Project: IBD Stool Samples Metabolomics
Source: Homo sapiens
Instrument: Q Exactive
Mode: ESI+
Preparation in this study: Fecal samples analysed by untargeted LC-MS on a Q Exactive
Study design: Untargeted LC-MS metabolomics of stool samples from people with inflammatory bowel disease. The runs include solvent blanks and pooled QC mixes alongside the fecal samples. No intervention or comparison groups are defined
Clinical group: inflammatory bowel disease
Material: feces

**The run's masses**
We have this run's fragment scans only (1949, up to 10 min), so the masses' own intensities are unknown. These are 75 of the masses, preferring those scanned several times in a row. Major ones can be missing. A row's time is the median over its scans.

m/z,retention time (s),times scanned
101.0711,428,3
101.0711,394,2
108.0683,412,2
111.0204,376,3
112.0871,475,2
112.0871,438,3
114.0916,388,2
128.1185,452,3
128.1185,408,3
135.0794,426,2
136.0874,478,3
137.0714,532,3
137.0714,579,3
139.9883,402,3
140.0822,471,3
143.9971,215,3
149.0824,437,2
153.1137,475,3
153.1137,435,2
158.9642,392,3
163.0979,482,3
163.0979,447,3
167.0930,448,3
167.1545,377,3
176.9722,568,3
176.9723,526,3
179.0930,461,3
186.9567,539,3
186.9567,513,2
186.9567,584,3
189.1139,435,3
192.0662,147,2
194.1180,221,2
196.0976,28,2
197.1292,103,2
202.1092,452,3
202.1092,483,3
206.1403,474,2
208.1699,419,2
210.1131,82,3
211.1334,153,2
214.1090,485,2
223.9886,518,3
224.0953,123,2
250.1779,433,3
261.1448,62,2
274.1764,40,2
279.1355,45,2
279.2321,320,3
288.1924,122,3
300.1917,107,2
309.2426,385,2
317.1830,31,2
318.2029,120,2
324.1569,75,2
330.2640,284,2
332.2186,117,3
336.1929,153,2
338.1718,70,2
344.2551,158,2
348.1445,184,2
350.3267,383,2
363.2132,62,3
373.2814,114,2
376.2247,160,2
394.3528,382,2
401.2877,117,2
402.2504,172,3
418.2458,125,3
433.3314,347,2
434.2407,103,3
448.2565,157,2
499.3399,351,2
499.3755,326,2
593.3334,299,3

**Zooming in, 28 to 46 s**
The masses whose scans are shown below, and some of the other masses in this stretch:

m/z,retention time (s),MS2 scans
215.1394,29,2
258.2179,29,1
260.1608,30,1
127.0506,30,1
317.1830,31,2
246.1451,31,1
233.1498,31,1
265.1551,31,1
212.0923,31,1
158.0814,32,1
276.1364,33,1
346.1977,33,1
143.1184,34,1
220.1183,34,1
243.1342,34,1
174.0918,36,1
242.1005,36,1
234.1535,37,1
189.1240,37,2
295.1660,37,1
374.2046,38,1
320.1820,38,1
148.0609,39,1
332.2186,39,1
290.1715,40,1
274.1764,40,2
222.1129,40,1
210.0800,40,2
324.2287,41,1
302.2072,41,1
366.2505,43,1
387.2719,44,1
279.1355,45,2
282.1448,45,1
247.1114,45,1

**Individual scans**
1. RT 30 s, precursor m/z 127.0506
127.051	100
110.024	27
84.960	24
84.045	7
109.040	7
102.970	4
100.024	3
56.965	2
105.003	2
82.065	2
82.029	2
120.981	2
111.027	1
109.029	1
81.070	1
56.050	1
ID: [M+H]+ of C5H6N2O2, probably Thymine, Cc1cnc(O)nc1O. Class: Diazines.
Candidates for C5H6N2O2 [M+H]+, with the chance of each:
Thymine, Cc1cnc(O)nc1O 0.88
other 0.12
Assigned peaks:
127.051 precursor
110.024 C5H4NO2+ (NH3 lost)
109.040 C5H5N2O+ (H2O lost)
84.045 C4H6NO+ (HNCO lost)
82.029 C4H4NO+ (CH3NO lost)
56.050 C3H6N+ (C2HNO2 lost)

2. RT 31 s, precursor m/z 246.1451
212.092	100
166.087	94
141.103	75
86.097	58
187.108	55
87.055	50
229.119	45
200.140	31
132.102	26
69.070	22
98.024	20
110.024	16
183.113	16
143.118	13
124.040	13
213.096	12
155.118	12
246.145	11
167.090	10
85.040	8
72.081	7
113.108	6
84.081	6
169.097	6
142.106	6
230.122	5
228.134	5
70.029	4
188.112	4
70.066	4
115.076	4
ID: C10H20N3O4+; most likely C10H19N3O4 as [M+H]+. No structure assigned. Class: Carboxylic acids and derivatives.
Candidates for C10H19N3O4 [M+H]+, with the chance of each:
Asparaginyl-Isoleucine, CCC(C)C(NC(=O)C(N)CC(N)=O)C(=O)O 0.18
Asn-Leu, CC(C)CC(NC(=O)C(N)CC(N)=O)C(=O)O 0.04
other 0.78
Assigned peaks:
246.145 precursor
229.119 C10H17N2O4+ (NH3 lost)
228.134 C10H18N3O3+ (H2O lost)
200.140 C9H18N3O2+ (CH2O2 lost)
187.108 C8H15N2O3+ (C2H5NO lost)
183.113 C9H15N2O2+ (CH5NO2 lost)
169.097 C8H13N2O2+ (C2H7NO2 lost)
166.087 C9H12NO2+
155.118 C8H15N2O+ (C2H5NO3 lost)
143.118 C7H15N2O+ (C3H5NO3 lost)
141.103 C7H13N2O+ (C3H7NO3 lost)
132.102 C6H14NO2+ (C4H6N2O2 lost)
124.040 C6H6NO2+
115.076 C6H11O2+ (C4H9N3O2 lost)
113.108 C6H13N2+ (C4H7NO4 lost)
110.024 C5H4NO2+
98.024 C4H4NO2+ (C6H16N2O2 lost)
87.055 C3H7N2O+ (C7H13NO3 lost)
86.097 C5H12N+ (C5H8N2O4 lost)
85.040 C3H5N2O+ (C7H15NO3 lost)
84.081 C5H10N+ (C5H10N2O4 lost)
72.081 C4H10N+ (C6H10N2O4 lost)
70.066 C4H8N+ (C6H12N2O4 lost)
70.029 C3H4NO+ (C7H16N2O3 lost)
69.070 C5H9+ (C5H11N3O4 lost)

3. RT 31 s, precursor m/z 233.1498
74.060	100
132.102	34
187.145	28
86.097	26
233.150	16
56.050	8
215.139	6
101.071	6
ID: C10H21N2O4+; most likely C10H20N2O4 as [M+H]+. No structure assigned. Class: Carboxylic acids and derivatives.
Assigned peaks:
233.150 precursor
215.139 C10H19N2O3+ (H2O lost)
187.145 C9H19N2O2+ (CH2O2 lost)
132.102 C6H14NO2+ (C4H7NO2 lost)
101.071 C4H9N2O+ (C6H12O3 lost)
86.097 C5H12N+ (C5H9NO4 lost)
74.060 C3H8NO+ (C7H13NO3 lost)
56.050 C3H6N+ (C7H15NO4 lost)

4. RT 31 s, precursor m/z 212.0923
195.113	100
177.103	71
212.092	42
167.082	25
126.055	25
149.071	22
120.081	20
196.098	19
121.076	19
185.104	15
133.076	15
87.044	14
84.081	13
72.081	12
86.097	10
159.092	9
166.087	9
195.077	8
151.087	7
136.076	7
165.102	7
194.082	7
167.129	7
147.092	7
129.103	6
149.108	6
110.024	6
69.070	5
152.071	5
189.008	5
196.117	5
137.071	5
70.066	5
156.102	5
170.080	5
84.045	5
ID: Tentative composition C10H14NO4+. Much of the strong signal is not assigned to this ion.

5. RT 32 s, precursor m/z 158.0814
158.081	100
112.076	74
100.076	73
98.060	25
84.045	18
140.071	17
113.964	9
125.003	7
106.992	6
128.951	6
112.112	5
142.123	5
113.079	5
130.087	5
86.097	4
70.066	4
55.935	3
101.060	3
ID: C7H12NO3+; most likely C7H11NO3 as [M+H]+. No structure assigned.
Candidates for C7H11NO3 [M+H]+, with the chance of each:
N-acetylproline, CC(=O)N1CCCC1C(=O)O 0.14
other 0.86
Assigned peaks:
158.081 precursor
140.071 C7H10NO2+ (H2O lost)
130.087 C6H12NO2+ (CO lost)
112.076 C6H10NO+ (CH2O2 lost)
101.060 C5H9O2+ (C2H3NO lost)
100.076 C5H10NO+ (C2H2O2 lost)
98.060 C5H8NO+ (C2H4O2 lost)
86.097 C5H12N+ (C2O3 lost)
84.045 C4H6NO+ (C3H6O2 lost)
70.066 C4H8N+ (C3H4O3 lost)

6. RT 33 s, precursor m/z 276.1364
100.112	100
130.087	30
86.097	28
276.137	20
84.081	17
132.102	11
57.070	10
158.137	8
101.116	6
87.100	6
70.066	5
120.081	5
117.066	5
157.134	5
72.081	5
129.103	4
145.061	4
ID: Small ions: 132.102 C6H14NO2+, 130.087 C6H12NO2+, 120.081 C8H10N+, 100.112 C6H14N+, 86.097 C5H12N+, 84.081 C5H10N+, 70.066 C4H8N+, 57.070 C4H9+. Commonly read as 86.097 (leucine or isoleucine immonium), 84.081 (lysine or pipecolate immonium), though other structures fit. Tentative formulas, best first: C12H23NO4P+ 0.28. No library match.

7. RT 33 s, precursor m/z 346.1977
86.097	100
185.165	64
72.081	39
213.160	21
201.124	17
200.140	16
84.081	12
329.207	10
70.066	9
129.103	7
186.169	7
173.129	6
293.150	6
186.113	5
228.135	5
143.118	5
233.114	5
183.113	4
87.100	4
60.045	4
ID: C15H28N3O6+; most likely C15H27N3O6 as [M+H]+. No structure assigned. Class: Polypeptides.
Candidates for C15H27N3O6 [M+H]+, with the chance of each:
Val-Leu-Asp, CC(C)CC(NC(=O)C(N)C(C)C)C(=O)NC(CC(=O)O)C(=O)O 0.11
Val-Ile-Asp, CCC(C)C(NC(=O)C(N)C(C)C)C(=O)NC(CC(=O)O)C(=O)O 0.05
Leu-Val-Asp, CC(C)CC(N)C(=O)NC(C(=O)NC(CC(=O)O)C(=O)O)C(C)C 0.03
other 0.81
Assigned peaks:
293.150 C15H21N2O4+ (2 H2O + NH3 lost)
233.114 C9H17N2O5+ (C6H11NO lost)
228.135 C10H18N3O3+ (C5H10O3 lost)
213.160 C11H21N2O2+ (C4H7NO4 lost)
201.124 C9H17N2O3+ (C6H11NO3 lost)
200.140 C9H18N3O2+ (C6H10O4 lost)
186.113 C9H16NO3+ (C6H12N2O3 lost)
185.165 C10H21N2O+ (C5H7NO5 lost)
183.113 C9H15N2O2+ (C6H13NO4 lost)
173.129 C8H17N2O2+ (C7H11NO4 lost)
143.118 C7H15N2O+
129.103 C6H13N2O+
86.097 C5H12N+
84.081 C5H10N+
72.081 C4H10N+
70.066 C4H8N+
60.045 C2H6NO+

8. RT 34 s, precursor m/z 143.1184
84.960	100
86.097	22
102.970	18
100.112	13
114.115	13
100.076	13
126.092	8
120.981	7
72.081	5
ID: Tentative composition C7H15N2O+. Much of the strong signal is not assigned to this ion.

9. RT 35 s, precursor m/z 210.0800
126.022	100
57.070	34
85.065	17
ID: C7H16NO4S+; most likely C7H15NO4S as [M+H]+. No structure assigned. Class: Fatty Acyls.
Assigned peaks:
126.022 C2H8NO3S+ (C5H8O lost)
85.065 C5H9O+ (C2H7NO3S lost)
57.070 C4H9+ (C3H7NO4S lost)

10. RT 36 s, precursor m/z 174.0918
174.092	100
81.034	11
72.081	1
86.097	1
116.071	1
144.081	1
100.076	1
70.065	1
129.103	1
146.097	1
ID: The ion is C11H12NO+.
Assigned peaks:
174.092 precursor
146.097 C10H12N+ (CO lost)
144.081 C10H10N+ (CH2O lost)
81.034 C5H5O+ (C6H7N lost)
70.065 C4H8N+ (C7H4O lost)

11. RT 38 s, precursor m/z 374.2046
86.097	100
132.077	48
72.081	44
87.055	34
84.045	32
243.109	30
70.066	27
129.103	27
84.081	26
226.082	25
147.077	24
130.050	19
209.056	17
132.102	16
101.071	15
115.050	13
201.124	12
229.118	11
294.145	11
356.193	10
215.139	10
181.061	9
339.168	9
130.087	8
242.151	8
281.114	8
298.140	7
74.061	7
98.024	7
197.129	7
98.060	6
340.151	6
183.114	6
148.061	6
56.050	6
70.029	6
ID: C15H28N5O6+; most likely C15H27N5O6 as [M+H]+. No structure assigned. Class: Polypeptides.
Candidates for C15H27N5O6 [M+H]+, with the chance of each:
Asn-Gln-Ile, CCC(C)C(NC(=O)C(CCC(N)=O)NC(=O)C(N)CC(N)=O)C(=O)O 0.09
Asn-Gln-Leu, CC(C)CC(NC(=O)C(CCC(N)=O)NC(=O)C(N)CC(N)=O)C(=O)O 0.07
other 0.84
Assigned peaks:
356.193 C15H26N5O5+ (H2O lost)
339.168 C15H23N4O5+ (H2O + NH3 lost)
298.140 C13H20N3O5+ (C2H8N2O lost)
294.145 C14H20N3O4+
281.114 C13H17N2O5+
243.109 C9H15N4O4+ (C6H13NO2 lost)
242.151 C11H20N3O3+ (C4H8N2O3 lost)
229.118 C10H17N2O4+ (C5H11N3O2 lost)
226.082 C9H12N3O4+ (C6H16N2O2 lost)
215.139 C10H19N2O3+ (C5H9N3O3 lost)
201.124 C9H17N2O3+ (C6H11N3O3 lost)
197.129 C10H17N2O2+ (C5H11N3O4 lost)
183.114 C9H15N2O2+ (C6H13N3O4 lost)
181.061 C8H9N2O3+ (C7H19N3O3 lost)
148.061 C5H10NO4+
147.077 C5H11N2O3+
132.102 C6H14NO2+
132.077 C4H10N3O2+
130.087 C6H12NO2+
130.050 C5H8NO3+
129.103 C6H13N2O+
115.050 C4H7N2O2+
101.071 C4H9N2O+
98.060 C5H8NO+
98.024 C4H4NO2+
87.055 C3H7N2O+
86.097 C5H12N+
84.081 C5H10N+
84.045 C4H6NO+
74.061 C3H8NO+
72.081 C4H10N+
70.066 C4H8N+
70.029 C3H4NO+
56.050 C3H6N+

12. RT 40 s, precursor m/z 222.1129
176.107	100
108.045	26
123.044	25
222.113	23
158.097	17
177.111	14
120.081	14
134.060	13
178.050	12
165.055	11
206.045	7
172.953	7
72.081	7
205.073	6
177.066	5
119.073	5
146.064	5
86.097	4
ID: C12H16NO3+; most likely C12H15NO3 as [M+H]+. No structure assigned.
Candidates for C12H15NO3 [M+H]+, with the chance of each:
2-(2-oxopropylamino)-3-phenylpropanoic acid, CC(=O)CNC(Cc1ccccc1)C(=O)O 0.10
2-(cyclopropylamino)-3-(4-hydroxyphenyl)propanoic acid, O=C(O)C(Cc1ccc(O)cc1)NC1CC1 0.05
other 0.85
Assigned peaks:
222.113 precursor
178.050 C9H8NO3+ (C3H8 lost)
176.107 C11H14NO+ (CH2O2 lost)
165.055 C9H9O3+ (C3H7N lost)
158.097 C11H12N+ (CH2O2 + H2O lost)
134.060 C8H8NO+ (C4H8O2 lost)
123.044 C7H7O2+ (C5H9NO lost)
120.081 C8H10N+ (C4H6O3 lost)
108.045 C6H6NO+ (C6H10O2 lost)
86.097 C5H12N+ (C7H4O3 lost)
72.081 C4H10N+ (C8H6O3 lost)

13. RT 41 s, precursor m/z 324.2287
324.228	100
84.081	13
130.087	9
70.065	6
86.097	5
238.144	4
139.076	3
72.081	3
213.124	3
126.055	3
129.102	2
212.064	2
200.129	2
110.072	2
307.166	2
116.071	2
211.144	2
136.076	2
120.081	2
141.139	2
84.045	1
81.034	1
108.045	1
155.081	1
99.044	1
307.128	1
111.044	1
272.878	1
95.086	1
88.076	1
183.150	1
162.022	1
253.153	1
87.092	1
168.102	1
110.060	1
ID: Tentative composition C17H30N3O3+. This spectrum alone may not be enough to confirm it.
Candidates for C17H29N3O3 [M+H]+, with the chance of each:
COc1cc(CCC(=O)NCCCNCCCCN)ccc1O (in silico) 0.10
other 0.90
Assigned peaks:
324.228 precursor
238.144 C13H20NO3+ (C4H10N2 lost)
213.124 C10H17N2O3+ (C7H13N lost)
211.144 C11H19N2O2+ (C6H11NO lost)
200.129 C10H18NO3+ (C7H12N2 lost)
183.150 C10H19N2O+ (C7H11NO2 lost)
168.102 C9H14NO2+ (C8H16N2O lost)
155.081 C7H11N2O2+ (C10H19NO lost)
141.139 C8H17N2+ (C9H13NO3 lost)
139.076 C8H11O2+ (C9H19N3O lost)
136.076 C8H10NO+ (C9H20N2O2 lost)
130.087 C6H12NO2+ (C11H18N2O lost)
129.102 C6H13N2O+ (C11H17NO2 lost)
126.055 C6H8NO2+ (C11H22N2O lost)
120.081 C8H10N+
116.071 C5H10NO2+
111.044 C6H7O2+
110.072 C5H8N3+
110.060 C6H8NO+
108.045 C6H6NO+
99.044 C5H7O2+
95.086 C7H11+
88.076 C4H10NO+
87.092 C4H11N2+
86.097 C5H12N+
84.081 C5H10N+
84.045 C4H6NO+
81.034 C5H5O+
72.081 C4H10N+
70.065 C4H8N+

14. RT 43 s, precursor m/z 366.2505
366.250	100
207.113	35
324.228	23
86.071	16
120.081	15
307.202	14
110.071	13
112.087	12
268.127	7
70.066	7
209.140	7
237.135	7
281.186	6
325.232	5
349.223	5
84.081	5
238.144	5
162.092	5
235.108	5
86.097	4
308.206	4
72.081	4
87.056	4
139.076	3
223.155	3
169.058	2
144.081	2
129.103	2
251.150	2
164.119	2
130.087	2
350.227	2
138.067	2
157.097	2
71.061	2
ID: C18H32N5O3+; most likely C18H31N5O3 as [M+H]+. No structure assigned.
Candidates for C18H31N5O3 [M+H]+, with the chance of each:
N=C(N)N1CCN(CCCCN2C(=O)CC3(CCCC3)C(O)C2=O)CC1 (in silico) 0.19
other 0.81
Assigned peaks:
366.250 precursor
349.223 C18H29N4O3+ (NH3 lost)
324.228 C17H30N3O3+ (CH2N2 lost)
307.202 C17H27N2O3+ (CH5N3 lost)
281.186 C15H25N2O3+ (C3H7N3 lost)
251.150 C12H19N4O2+ (C6H13NO lost)
238.144 C13H20NO3+ (C5H12N4 lost)
237.135 C11H17N4O2+ (C7H15NO lost)
235.108 C12H15N2O3+ (C6H17N3 lost)
223.155 C11H19N4O+ (C7H13NO2 lost)
209.140 C10H17N4O+ (C8H15NO2 lost)
207.113 C11H15N2O2+ (C7H17N3O lost)
164.119 C9H14N3+
162.092 C10H12NO+
157.097 C7H13N2O2+
144.081 C10H10N+
139.076 C8H11O2+
138.067 C6H8N3O+
130.087 C6H12NO2+
129.103 C6H13N2O+
120.081 C8H10N+
112.087 C5H10N3+
110.071 C5H8N3+
87.056 C3H7N2O+
86.097 C5H12N+
86.071 C3H8N3+
84.081 C5H10N+
72.081 C4H10N+
71.061 C3H7N2+
70.066 C4H8N+

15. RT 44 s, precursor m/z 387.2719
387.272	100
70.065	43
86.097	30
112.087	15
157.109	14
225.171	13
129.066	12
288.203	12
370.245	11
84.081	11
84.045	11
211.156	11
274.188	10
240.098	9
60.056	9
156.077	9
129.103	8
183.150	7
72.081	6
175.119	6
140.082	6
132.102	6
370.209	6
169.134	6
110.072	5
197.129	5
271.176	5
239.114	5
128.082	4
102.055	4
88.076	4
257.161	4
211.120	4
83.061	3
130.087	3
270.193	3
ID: C17H35N6O4+; most likely C17H34N6O4 as [M+H]+. No structure assigned.
Assigned peaks:
387.272 precursor
370.245 C17H32N5O4+ (NH3 lost)
288.203 C12H26N5O3+ (C5H9NO lost)
274.188 C11H24N5O3+ (C6H11NO lost)
271.176 C12H23N4O3+ (C5H12N2O lost)
270.193 C12H24N5O2+ (C5H11NO2 lost)
257.161 C11H21N4O3+ (C6H14N2O lost)
225.171 C11H21N4O+ (C6H14N2O3 lost)
211.156 C10H19N4O+ (C7H16N2O3 lost)
211.120 C9H15N4O2+ (C8H20N2O2 lost)
197.129 C10H17N2O2+ (C7H18N4O2 lost)
183.150 C10H19N2O+
175.119 C6H15N4O2+
169.134 C9H17N2O+
157.109 C6H13N4O+
156.077 C6H10N3O2+
140.082 C6H10N3O+
132.102 C6H14NO2+
130.087 C6H12NO2+
129.103 C6H13N2O+
129.066 C5H9N2O2+
128.082 C5H10N3O+
112.087 C5H10N3+
110.072 C5H8N3+
102.055 C4H8NO2+
88.076 C4H10NO+
86.097 C5H12N+
84.081 C5H10N+
84.045 C4H6NO+
83.061 C4H7N2+
72.081 C4H10N+
70.065 C4H8N+

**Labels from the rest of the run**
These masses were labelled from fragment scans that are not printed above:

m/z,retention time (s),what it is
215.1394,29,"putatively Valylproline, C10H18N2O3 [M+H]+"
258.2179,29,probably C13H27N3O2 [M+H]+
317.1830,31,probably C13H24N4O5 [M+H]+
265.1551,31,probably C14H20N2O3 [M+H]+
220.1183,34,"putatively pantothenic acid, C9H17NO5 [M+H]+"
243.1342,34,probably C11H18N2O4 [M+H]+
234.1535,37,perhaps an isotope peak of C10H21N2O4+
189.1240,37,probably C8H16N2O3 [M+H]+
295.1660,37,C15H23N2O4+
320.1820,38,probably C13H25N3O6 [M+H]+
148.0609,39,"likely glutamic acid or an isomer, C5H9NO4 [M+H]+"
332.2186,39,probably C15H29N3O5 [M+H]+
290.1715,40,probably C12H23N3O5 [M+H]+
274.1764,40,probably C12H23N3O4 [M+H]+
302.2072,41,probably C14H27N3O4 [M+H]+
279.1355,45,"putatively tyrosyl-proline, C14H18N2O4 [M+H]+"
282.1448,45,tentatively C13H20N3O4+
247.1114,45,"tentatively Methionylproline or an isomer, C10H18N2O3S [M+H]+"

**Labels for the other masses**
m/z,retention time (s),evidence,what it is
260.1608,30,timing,probably [M+NH4]+ of the molecule that gives 243.1342 (C11H18N2O4)
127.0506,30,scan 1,"likely Thymine, C5H6N2O2 [M+H]+"
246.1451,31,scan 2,probably C10H19N3O4 [M+H]+
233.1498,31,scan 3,probably C10H20N2O4 [M+H]+
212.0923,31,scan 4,tentatively C10H14NO4+ (the spectrum may be mixed)
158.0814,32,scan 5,probably C7H11NO3 [M+H]+
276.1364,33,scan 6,unknown
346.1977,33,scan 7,probably C15H27N3O6 [M+H]+
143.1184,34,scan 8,tentatively C7H15N2O+ (the spectrum may be mixed)
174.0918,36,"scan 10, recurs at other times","C11H12NO+ (perhaps background, or a peak's tail)"
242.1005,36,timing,probably [M+Na]+ of the molecule that gives 220.1183 (putatively pantothenic acid)
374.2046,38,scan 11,probably C15H27N5O6 [M+H]+
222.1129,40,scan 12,probably C12H15NO3 [M+H]+
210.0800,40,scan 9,probably C7H15NO4S [M+H]+
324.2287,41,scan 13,tentatively C17H30N3O3+
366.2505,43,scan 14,probably C18H31N5O3 [M+H]+
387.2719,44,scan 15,probably C17H34N6O4 [M+H]+

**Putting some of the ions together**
- At 34 s, 2 masses probably come from one molecule, putatively pantothenic acid (C9H17NO5): 220.1183 [M+H]+ and 242.1005 [M+Na]+.
- At 34 s, 2 masses probably come from one molecule, C11H18N2O4: 243.1342 [M+H]+ and 260.1608 [M+NH4]+.